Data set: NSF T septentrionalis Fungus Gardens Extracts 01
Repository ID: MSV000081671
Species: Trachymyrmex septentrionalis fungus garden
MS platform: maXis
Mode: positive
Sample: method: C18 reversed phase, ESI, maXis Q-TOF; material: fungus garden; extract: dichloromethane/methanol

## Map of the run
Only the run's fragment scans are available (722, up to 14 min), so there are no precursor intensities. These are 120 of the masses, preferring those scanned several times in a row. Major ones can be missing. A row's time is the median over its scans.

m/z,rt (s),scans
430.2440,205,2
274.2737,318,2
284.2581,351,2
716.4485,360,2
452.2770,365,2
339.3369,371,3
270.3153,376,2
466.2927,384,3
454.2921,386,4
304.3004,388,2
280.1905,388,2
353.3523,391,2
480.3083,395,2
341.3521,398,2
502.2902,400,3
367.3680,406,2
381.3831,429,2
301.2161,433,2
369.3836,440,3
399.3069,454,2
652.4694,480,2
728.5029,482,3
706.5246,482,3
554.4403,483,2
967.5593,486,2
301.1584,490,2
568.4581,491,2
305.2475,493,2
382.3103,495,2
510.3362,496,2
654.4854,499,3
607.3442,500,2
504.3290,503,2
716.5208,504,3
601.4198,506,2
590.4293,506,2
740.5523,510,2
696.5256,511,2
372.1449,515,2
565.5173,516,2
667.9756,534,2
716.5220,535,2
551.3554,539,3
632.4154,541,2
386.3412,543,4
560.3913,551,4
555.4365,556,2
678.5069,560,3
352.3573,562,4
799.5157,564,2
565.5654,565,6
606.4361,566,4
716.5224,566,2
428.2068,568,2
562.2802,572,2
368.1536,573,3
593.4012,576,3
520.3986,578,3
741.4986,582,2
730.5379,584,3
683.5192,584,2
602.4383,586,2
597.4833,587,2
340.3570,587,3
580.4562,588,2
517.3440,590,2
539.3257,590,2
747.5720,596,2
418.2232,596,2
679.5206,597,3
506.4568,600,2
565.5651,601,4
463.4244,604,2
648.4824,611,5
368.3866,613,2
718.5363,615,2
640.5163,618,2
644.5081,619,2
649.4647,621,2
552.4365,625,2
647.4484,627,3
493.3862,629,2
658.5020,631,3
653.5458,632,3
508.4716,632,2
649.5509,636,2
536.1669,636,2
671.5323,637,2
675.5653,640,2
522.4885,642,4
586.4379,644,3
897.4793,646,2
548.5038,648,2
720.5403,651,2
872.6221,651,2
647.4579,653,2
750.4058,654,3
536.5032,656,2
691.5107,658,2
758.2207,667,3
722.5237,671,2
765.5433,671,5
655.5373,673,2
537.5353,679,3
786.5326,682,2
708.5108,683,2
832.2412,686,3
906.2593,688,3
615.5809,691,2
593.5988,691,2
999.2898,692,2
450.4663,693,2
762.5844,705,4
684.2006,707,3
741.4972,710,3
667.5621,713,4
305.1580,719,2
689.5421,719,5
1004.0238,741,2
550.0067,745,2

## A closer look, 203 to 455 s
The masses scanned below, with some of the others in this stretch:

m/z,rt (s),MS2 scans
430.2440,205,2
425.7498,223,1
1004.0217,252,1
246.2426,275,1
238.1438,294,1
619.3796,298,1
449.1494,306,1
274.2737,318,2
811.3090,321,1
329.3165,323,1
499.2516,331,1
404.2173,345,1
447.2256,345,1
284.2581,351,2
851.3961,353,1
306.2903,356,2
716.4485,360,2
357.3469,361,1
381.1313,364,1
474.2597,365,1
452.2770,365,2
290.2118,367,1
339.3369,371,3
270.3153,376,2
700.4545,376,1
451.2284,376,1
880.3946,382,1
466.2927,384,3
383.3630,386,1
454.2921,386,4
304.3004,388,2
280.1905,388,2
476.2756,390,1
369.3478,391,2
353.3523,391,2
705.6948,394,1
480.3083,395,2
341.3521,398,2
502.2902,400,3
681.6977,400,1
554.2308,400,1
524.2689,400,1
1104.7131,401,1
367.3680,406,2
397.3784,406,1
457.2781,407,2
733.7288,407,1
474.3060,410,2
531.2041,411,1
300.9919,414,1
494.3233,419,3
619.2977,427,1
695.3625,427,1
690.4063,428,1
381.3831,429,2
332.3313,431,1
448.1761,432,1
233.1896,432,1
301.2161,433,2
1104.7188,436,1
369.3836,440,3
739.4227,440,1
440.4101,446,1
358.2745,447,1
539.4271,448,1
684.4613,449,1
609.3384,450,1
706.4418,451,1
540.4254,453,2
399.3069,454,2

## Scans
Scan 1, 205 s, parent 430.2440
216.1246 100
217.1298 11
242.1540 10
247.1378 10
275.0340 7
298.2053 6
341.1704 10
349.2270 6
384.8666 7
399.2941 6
Tentative composition C21H36NO8+. This scan alone may not settle the call.

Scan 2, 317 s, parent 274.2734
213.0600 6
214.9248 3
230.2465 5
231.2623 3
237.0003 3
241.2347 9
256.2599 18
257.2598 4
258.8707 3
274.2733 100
Tentative composition C16H36NO2+.

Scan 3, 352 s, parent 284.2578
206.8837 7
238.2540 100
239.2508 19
Composition C17H34NO2+; not identified further.

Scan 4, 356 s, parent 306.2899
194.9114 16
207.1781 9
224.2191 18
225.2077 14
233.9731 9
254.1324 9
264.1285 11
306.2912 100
Tentative composition C19H36N3+. This scan alone may not settle the call.

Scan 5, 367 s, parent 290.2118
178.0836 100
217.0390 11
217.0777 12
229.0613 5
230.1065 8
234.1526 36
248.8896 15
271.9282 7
Composition C18H28NO2+; not identified further. This scan alone may not settle the call. Some main peaks are unassigned, so the spectrum may be mixed.

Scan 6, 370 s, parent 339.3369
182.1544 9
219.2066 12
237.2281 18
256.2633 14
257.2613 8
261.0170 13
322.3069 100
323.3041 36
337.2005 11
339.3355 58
Composition C21H43N2O+; not identified further. This scan alone may not settle the call.

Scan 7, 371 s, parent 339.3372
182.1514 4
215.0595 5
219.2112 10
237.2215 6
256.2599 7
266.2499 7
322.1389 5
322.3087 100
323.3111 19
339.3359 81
A weak lead: FA 18:1 amide of 1,3-diaminopropane, C21H42N2O, [M+H]+. This scan alone may not settle the call.
Peak formulas, by exact mass: 339.3359: C21H43N2O+ (precursor); 322.3087: C21H40NO+; 237.2215: C16H29O+

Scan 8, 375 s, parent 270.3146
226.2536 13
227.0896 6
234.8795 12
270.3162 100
Composition C18H40N+; not identified further.

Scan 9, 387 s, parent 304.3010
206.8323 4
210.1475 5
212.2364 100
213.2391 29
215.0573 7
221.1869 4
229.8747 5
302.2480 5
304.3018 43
Composition C21H38N+; not identified further. Class: Benzene and substituted derivatives. This scan alone may not settle the call.
Peak formulas, by exact mass: 304.3018: C21H38N+ (precursor); 212.2364: C14H30N+

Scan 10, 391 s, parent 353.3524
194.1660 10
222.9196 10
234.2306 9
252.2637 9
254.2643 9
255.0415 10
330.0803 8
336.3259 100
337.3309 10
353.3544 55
Precursor loses NH3 to 336.3259. Candidate ion formulas, none certain: C22H45N2O+, score 0.80. Top candidate: [M+H]+ of C22H44N2O.

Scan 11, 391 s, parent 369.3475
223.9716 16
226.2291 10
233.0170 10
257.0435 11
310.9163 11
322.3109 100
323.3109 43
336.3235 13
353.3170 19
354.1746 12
Tentative composition C22H45N2O2+. This scan alone may not settle the call.
Peak formulas, by exact mass: 353.3170: C21H41N2O2+; 322.3109: C21H40NO+

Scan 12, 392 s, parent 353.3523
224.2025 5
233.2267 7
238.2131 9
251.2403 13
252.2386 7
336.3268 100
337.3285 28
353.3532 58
A weak lead: FA 18:1 amide of putrescine, C22H44N2O, [M+H]+. This scan alone may not settle the call.
Peak formulas, by exact mass: 353.3532: C22H45N2O+ (precursor); 336.3268: C22H42NO+

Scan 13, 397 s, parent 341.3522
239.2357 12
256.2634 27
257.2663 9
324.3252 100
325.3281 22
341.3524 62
Tentative composition C21H45N2O+. This scan alone may not settle the call.
Ranked candidates for C21H44N2O [M+H]+: N-(3-aminopropyl)octadecanamide, CCCCCCCCCCCCCCCCCC(=O)NCCCN, p=0.11; something else, p=0.89
Peak formulas, by exact mass: 341.3524: C21H45N2O+ (precursor); 324.3252: C21H42NO+; 256.2634: C16H34NO+; 239.2357: C16H31O+

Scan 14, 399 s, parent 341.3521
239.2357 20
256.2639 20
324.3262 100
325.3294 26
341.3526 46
Tentative composition C21H45N2O+. This scan alone may not settle the call.
Ranked candidates for C21H44N2O [M+H]+: N-(3-aminopropyl)octadecanamide, CCCCCCCCCCCCCCCCCC(=O)NCCCN, p=0.11; something else, p=0.89
Peak formulas, by exact mass: 341.3526: C21H45N2O+ (precursor); 324.3262: C21H42NO+; 256.2639: C16H34NO+; 239.2357: C16H31O+

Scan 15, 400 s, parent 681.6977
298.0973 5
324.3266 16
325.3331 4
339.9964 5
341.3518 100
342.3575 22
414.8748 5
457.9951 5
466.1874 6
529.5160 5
C42H89N4O2+; most likely C21H44N2O as [2M+H]+. No structure assigned. This ion alone may not settle the call.
Peak formulas, by exact mass: 341.3518: C21H45N2O+; 325.3331: C19H41N4+; 324.3266: C21H42NO+

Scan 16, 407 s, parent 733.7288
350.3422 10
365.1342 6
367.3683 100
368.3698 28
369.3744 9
A weak lead: FA 19:1 amide of putrescine, C23H46N2O, [2M+H]+. This ion alone may not settle the call.
Peak formulas, by exact mass: 367.3683: C23H47N2O+; 350.3422: C23H44NO+

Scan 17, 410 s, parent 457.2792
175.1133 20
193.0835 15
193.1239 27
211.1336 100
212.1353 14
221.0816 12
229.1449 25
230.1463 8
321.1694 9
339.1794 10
Composition C24H41O8+; not identified further. This scan alone may not settle the call.
Peak formulas, by exact mass: 339.1794: C18H27O6+; 221.0816: C12H13O4+; 211.1336: C12H19O3+

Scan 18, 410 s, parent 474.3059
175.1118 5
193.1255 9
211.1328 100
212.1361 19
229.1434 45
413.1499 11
Composition C24H44NO8+; not identified further. This scan alone may not settle the call.
Peak formulas, by exact mass: 229.1434: C12H21O4+; 211.1328: C12H19O3+; 175.1118: C12H15O+

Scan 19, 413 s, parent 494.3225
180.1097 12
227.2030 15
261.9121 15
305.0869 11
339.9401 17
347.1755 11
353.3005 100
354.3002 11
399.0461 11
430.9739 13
Tentative composition C24H49NO7P+. Some main peaks are unassigned, so the spectrum may be mixed.

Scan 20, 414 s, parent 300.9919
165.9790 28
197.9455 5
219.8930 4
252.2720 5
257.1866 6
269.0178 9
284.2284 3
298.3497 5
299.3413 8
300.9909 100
Tentative composition C14H9N2S3+. This scan alone may not settle the call.

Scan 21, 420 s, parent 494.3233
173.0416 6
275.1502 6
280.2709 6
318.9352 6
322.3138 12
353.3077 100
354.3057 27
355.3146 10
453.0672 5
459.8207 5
Composition C24H49NO7P+; not identified further.

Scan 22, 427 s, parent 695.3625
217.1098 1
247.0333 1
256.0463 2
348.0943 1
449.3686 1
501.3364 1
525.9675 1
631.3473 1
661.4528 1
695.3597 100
Tentative composition C34H56NaO13+. This ion alone may not settle the call.

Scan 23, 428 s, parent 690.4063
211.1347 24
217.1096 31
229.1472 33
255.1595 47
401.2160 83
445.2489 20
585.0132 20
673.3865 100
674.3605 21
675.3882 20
Composition C34H60NO13+; not identified further. This scan alone may not settle the call.

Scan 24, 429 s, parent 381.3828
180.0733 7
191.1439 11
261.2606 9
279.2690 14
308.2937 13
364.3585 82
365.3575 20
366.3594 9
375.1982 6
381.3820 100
C24H49N2O+; most likely C24H48N2O as [M+H]+. No structure assigned.
Peak formulas, by exact mass: 381.3820: C24H49N2O+ (precursor); 364.3585: C24H46NO+; 308.2937: C20H38NO+; 279.2690: C19H35O+

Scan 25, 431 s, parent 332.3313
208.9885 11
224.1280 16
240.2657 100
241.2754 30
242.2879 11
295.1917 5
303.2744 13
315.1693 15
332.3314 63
Composition C23H42N+; not identified further. This scan alone may not settle the call. Some main peaks are unassigned, so the spectrum may be mixed.

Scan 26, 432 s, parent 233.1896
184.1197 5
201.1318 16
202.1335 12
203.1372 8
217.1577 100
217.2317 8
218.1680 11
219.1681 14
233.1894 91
C16H25O+; most likely C16H24O as [M+H]+. No structure assigned. This scan alone may not settle the call.
Peak formulas, by exact mass: 233.1894: C16H25O+ (precursor); 217.1577: C15H21O+

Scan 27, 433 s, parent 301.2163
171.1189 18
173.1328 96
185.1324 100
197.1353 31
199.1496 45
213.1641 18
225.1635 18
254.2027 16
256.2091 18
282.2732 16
Composition C20H29O2+; not identified further. This scan alone may not settle the call.
Ranked candidates for C20H28O2 [M+H]+: dehydroabietic acid, CC(C)c1ccc2c(c1)CCC1C(C)(C(=O)O)CCCC21C, p=0.09; CC(C)c1ccc2c(c1)CCC1C(C)(OC=O)CCCC21C, p=0.05; C=C1CC2C1CC=C1C2CCC2C(C)(C(=O)O)CCCC12C, p=0.03; something else, p=0.83
Peak formulas, by exact mass: 254.2027: C19H26+•; 225.1635: C17H21+; 213.1641: C16H21+; 185.1324: C14H17+; 173.1328: C13H17+

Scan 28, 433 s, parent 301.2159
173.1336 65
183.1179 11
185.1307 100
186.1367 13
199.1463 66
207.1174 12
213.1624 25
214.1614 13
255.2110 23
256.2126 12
Composition C20H29O2+; not identified further. This scan alone may not settle the call.

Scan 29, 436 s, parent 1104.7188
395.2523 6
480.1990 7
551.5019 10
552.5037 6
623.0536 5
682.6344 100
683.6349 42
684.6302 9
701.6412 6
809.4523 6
Tentative composition C54H107NO19P+. This scan alone may not settle the call.
Ranked candidates for C54H106NO19P [M+H]+: MIPC-D (C24), CCCCCCCCCCCCCCCCCCCCCC(O)C(O)C(=O)NC(COP(=O)(O)OC1C(O)C(O)C(O)C(O)C1OC1OC(CO)C(O)C(O)C1O)C(O)C(O)CCCCCCCCCCCCCC, p=0.24; something else, p=0.76
Peak formulas, by exact mass: 701.6412: C46H85O4+; 682.6344: C42H84NO5+

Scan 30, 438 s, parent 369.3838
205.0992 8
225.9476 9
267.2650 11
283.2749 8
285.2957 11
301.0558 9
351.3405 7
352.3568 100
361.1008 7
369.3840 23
C23H49N2O+; most likely C23H48N2O as [M+H]+. No structure assigned.
Peak formulas, by exact mass: 369.3840: C23H49N2O+ (precursor); 352.3568: C23H46NO+; 283.2749: C17H35N2O+

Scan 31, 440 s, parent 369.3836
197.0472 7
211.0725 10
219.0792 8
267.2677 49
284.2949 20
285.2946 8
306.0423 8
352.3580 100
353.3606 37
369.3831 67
C23H49N2O+; most likely C23H48N2O as [M+H]+. No structure assigned.
Peak formulas, by exact mass: 369.3831: C23H49N2O+ (precursor); 352.3580: C23H46NO+; 284.2949: C18H38NO+; 267.2677: C18H35O+

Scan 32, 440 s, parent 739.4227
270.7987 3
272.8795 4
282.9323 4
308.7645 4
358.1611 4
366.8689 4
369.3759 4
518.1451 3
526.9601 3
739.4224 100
Tentative composition C37H64NaO13+. This ion alone may not settle the call.

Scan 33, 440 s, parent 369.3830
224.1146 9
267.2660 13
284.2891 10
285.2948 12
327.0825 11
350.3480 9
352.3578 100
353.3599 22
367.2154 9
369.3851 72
[M+H]+ of C23H48N2O; a weak lead is N-(10-aminodecyl)tridecanamide, CCCCCCCCCCCCC(=O)NCCCCCCCCCCN or something close to it.
Ranked candidates for C23H48N2O [M+H]+: N-(10-aminodecyl)tridecanamide, CCCCCCCCCCCCC(=O)NCCCCCCCCCCN, p=0.08; N-(3-aminopropyl)icosanamide, CCCCCCCCCCCCCCCCCCCC(=O)NCCCN (in silico), p=0.08; something else, p=0.84
Peak formulas, by exact mass: 369.3851: C23H49N2O+ (precursor); 352.3578: C23H46NO+

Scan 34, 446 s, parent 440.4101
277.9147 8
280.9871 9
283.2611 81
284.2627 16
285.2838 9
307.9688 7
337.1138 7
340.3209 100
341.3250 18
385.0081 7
Tentative composition C27H54NO3+. This scan alone may not settle the call.

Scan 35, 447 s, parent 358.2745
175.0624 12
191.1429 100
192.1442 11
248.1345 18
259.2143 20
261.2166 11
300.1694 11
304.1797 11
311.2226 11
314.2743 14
Tentative composition C23H36NO2+. This scan alone may not settle the call.
Peak formulas, by exact mass: 311.2226: C21H29NO+•; 191.1429: C13H19O+; 175.0624: C10H9NO2+•

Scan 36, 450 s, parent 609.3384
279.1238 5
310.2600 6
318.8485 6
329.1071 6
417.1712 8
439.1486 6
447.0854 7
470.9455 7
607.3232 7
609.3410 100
Tentative composition C34H50NaO8+. This ion alone may not settle the call.

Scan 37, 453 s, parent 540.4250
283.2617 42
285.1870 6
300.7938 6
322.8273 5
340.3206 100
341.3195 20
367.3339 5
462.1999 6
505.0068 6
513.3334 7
Tentative composition C31H58NO6+. This scan alone may not settle the call.
Peak formulas, by exact mass: 340.3206: C21H42NO2+; 283.2617: C18H35O2+

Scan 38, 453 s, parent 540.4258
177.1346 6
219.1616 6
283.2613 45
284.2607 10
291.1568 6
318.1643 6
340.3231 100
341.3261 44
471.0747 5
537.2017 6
Tentative composition C31H58NO6+. This scan alone may not settle the call.

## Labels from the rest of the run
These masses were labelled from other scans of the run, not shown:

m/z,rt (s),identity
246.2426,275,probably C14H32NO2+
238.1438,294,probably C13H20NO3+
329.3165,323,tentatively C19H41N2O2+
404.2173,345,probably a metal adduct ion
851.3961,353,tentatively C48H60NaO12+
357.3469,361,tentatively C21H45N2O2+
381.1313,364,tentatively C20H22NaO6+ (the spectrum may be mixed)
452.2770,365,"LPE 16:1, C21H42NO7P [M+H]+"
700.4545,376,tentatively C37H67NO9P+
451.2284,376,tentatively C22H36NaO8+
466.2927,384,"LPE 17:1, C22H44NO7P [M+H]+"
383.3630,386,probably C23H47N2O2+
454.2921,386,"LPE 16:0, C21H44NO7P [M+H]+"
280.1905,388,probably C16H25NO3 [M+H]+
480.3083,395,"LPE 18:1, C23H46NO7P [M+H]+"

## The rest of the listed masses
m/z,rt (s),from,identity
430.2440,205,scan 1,tentatively C21H36NO8+
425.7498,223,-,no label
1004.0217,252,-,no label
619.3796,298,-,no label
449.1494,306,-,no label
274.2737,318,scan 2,tentatively C16H36NO2+
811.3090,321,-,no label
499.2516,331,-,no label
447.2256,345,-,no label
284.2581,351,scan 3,probably C17H34NO2+
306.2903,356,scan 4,tentatively C19H36N3+
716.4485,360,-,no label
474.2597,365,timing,probably [M+Na]+ of the molecule that gives 452.2770 (LPE 16:1)
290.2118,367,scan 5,probably C18H28NO2+ (the spectrum may be mixed)
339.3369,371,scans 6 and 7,"tentatively FA 18:1 amide of 1,3-diaminopropane, C21H42N2O [M+H]+"
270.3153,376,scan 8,probably C18H40N+
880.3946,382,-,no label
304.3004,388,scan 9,probably C21H38N+
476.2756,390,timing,probably [M+Na]+ of the molecule that gives 454.2921 (LPE 16:0)
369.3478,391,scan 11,tentatively C22H45N2O2+
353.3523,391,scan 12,"tentatively FA 18:1 amide of putrescine, C22H44N2O [M+H]+"
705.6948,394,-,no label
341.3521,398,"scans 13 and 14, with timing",probably [M+H]+ of the molecule that gives 681.6977 (C21H44N2O)
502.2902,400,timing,probably [M+Na]+ of the molecule that gives 480.3083 (LPE 18:1)
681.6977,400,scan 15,probably C21H44N2O [2M+H]+
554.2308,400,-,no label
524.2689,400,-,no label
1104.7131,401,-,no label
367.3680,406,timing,probably [M+H]+ of the molecule that gives 733.7288 (tentatively FA 19:1 amide of putrescine)
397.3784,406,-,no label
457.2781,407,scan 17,probably C24H41O8+
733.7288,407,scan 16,"tentatively FA 19:1 amide of putrescine, C23H46N2O [2M+H]+"
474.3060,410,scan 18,probably C24H44NO8+
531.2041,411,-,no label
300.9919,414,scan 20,tentatively C14H9N2S3+
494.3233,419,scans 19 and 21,tentatively C24H49NO7P+ (the spectrum may be mixed)
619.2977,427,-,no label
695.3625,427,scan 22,tentatively C34H56NaO13+
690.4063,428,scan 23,probably C34H60NO13+
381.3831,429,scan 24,probably C24H48N2O [M+H]+
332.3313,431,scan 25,probably C23H42N+ (the spectrum may be mixed)
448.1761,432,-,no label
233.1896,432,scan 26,probably C16H24O [M+H]+
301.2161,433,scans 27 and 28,probably C20H29O2+
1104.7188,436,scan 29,tentatively C54H107NO19P+
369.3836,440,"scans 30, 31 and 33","tentatively N-(10-aminodecyl)tridecanamide or an isomer, C23H48N2O [M+H]+"
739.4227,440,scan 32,tentatively C37H64NaO13+
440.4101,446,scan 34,tentatively C27H54NO3+
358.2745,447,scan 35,tentatively C23H36NO2+
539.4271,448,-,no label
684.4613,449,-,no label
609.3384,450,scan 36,tentatively C34H50NaO8+
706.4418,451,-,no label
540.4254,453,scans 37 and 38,tentatively C31H58NO6+
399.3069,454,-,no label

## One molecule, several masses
- At 365 s, 2 masses probably come from one molecule, LPE 16:1 (C21H42NO7P): 452.2770 [M+H]+ and 474.2597 [M+Na]+.
- At 386 s, 2 masses probably come from one molecule, LPE 16:0 (C21H44NO7P): 454.2921 [M+H]+ and 476.2756 [M+Na]+.
- At 395 s, 2 masses probably come from one molecule, LPE 18:1 (C23H46NO7P): 480.3083 [M+H]+ and 502.2902 [M+Na]+.
- At 400 s, 2 masses probably come from one molecule, C21H44N2O: 681.6977 [2M+H]+ and 341.3521 [M+H]+.
- At 407 s, 2 masses probably come from one molecule, tentatively FA 19:1 amide of putrescine (C23H46N2O): 733.7288 [2M+H]+ and 367.3680 [M+H]+.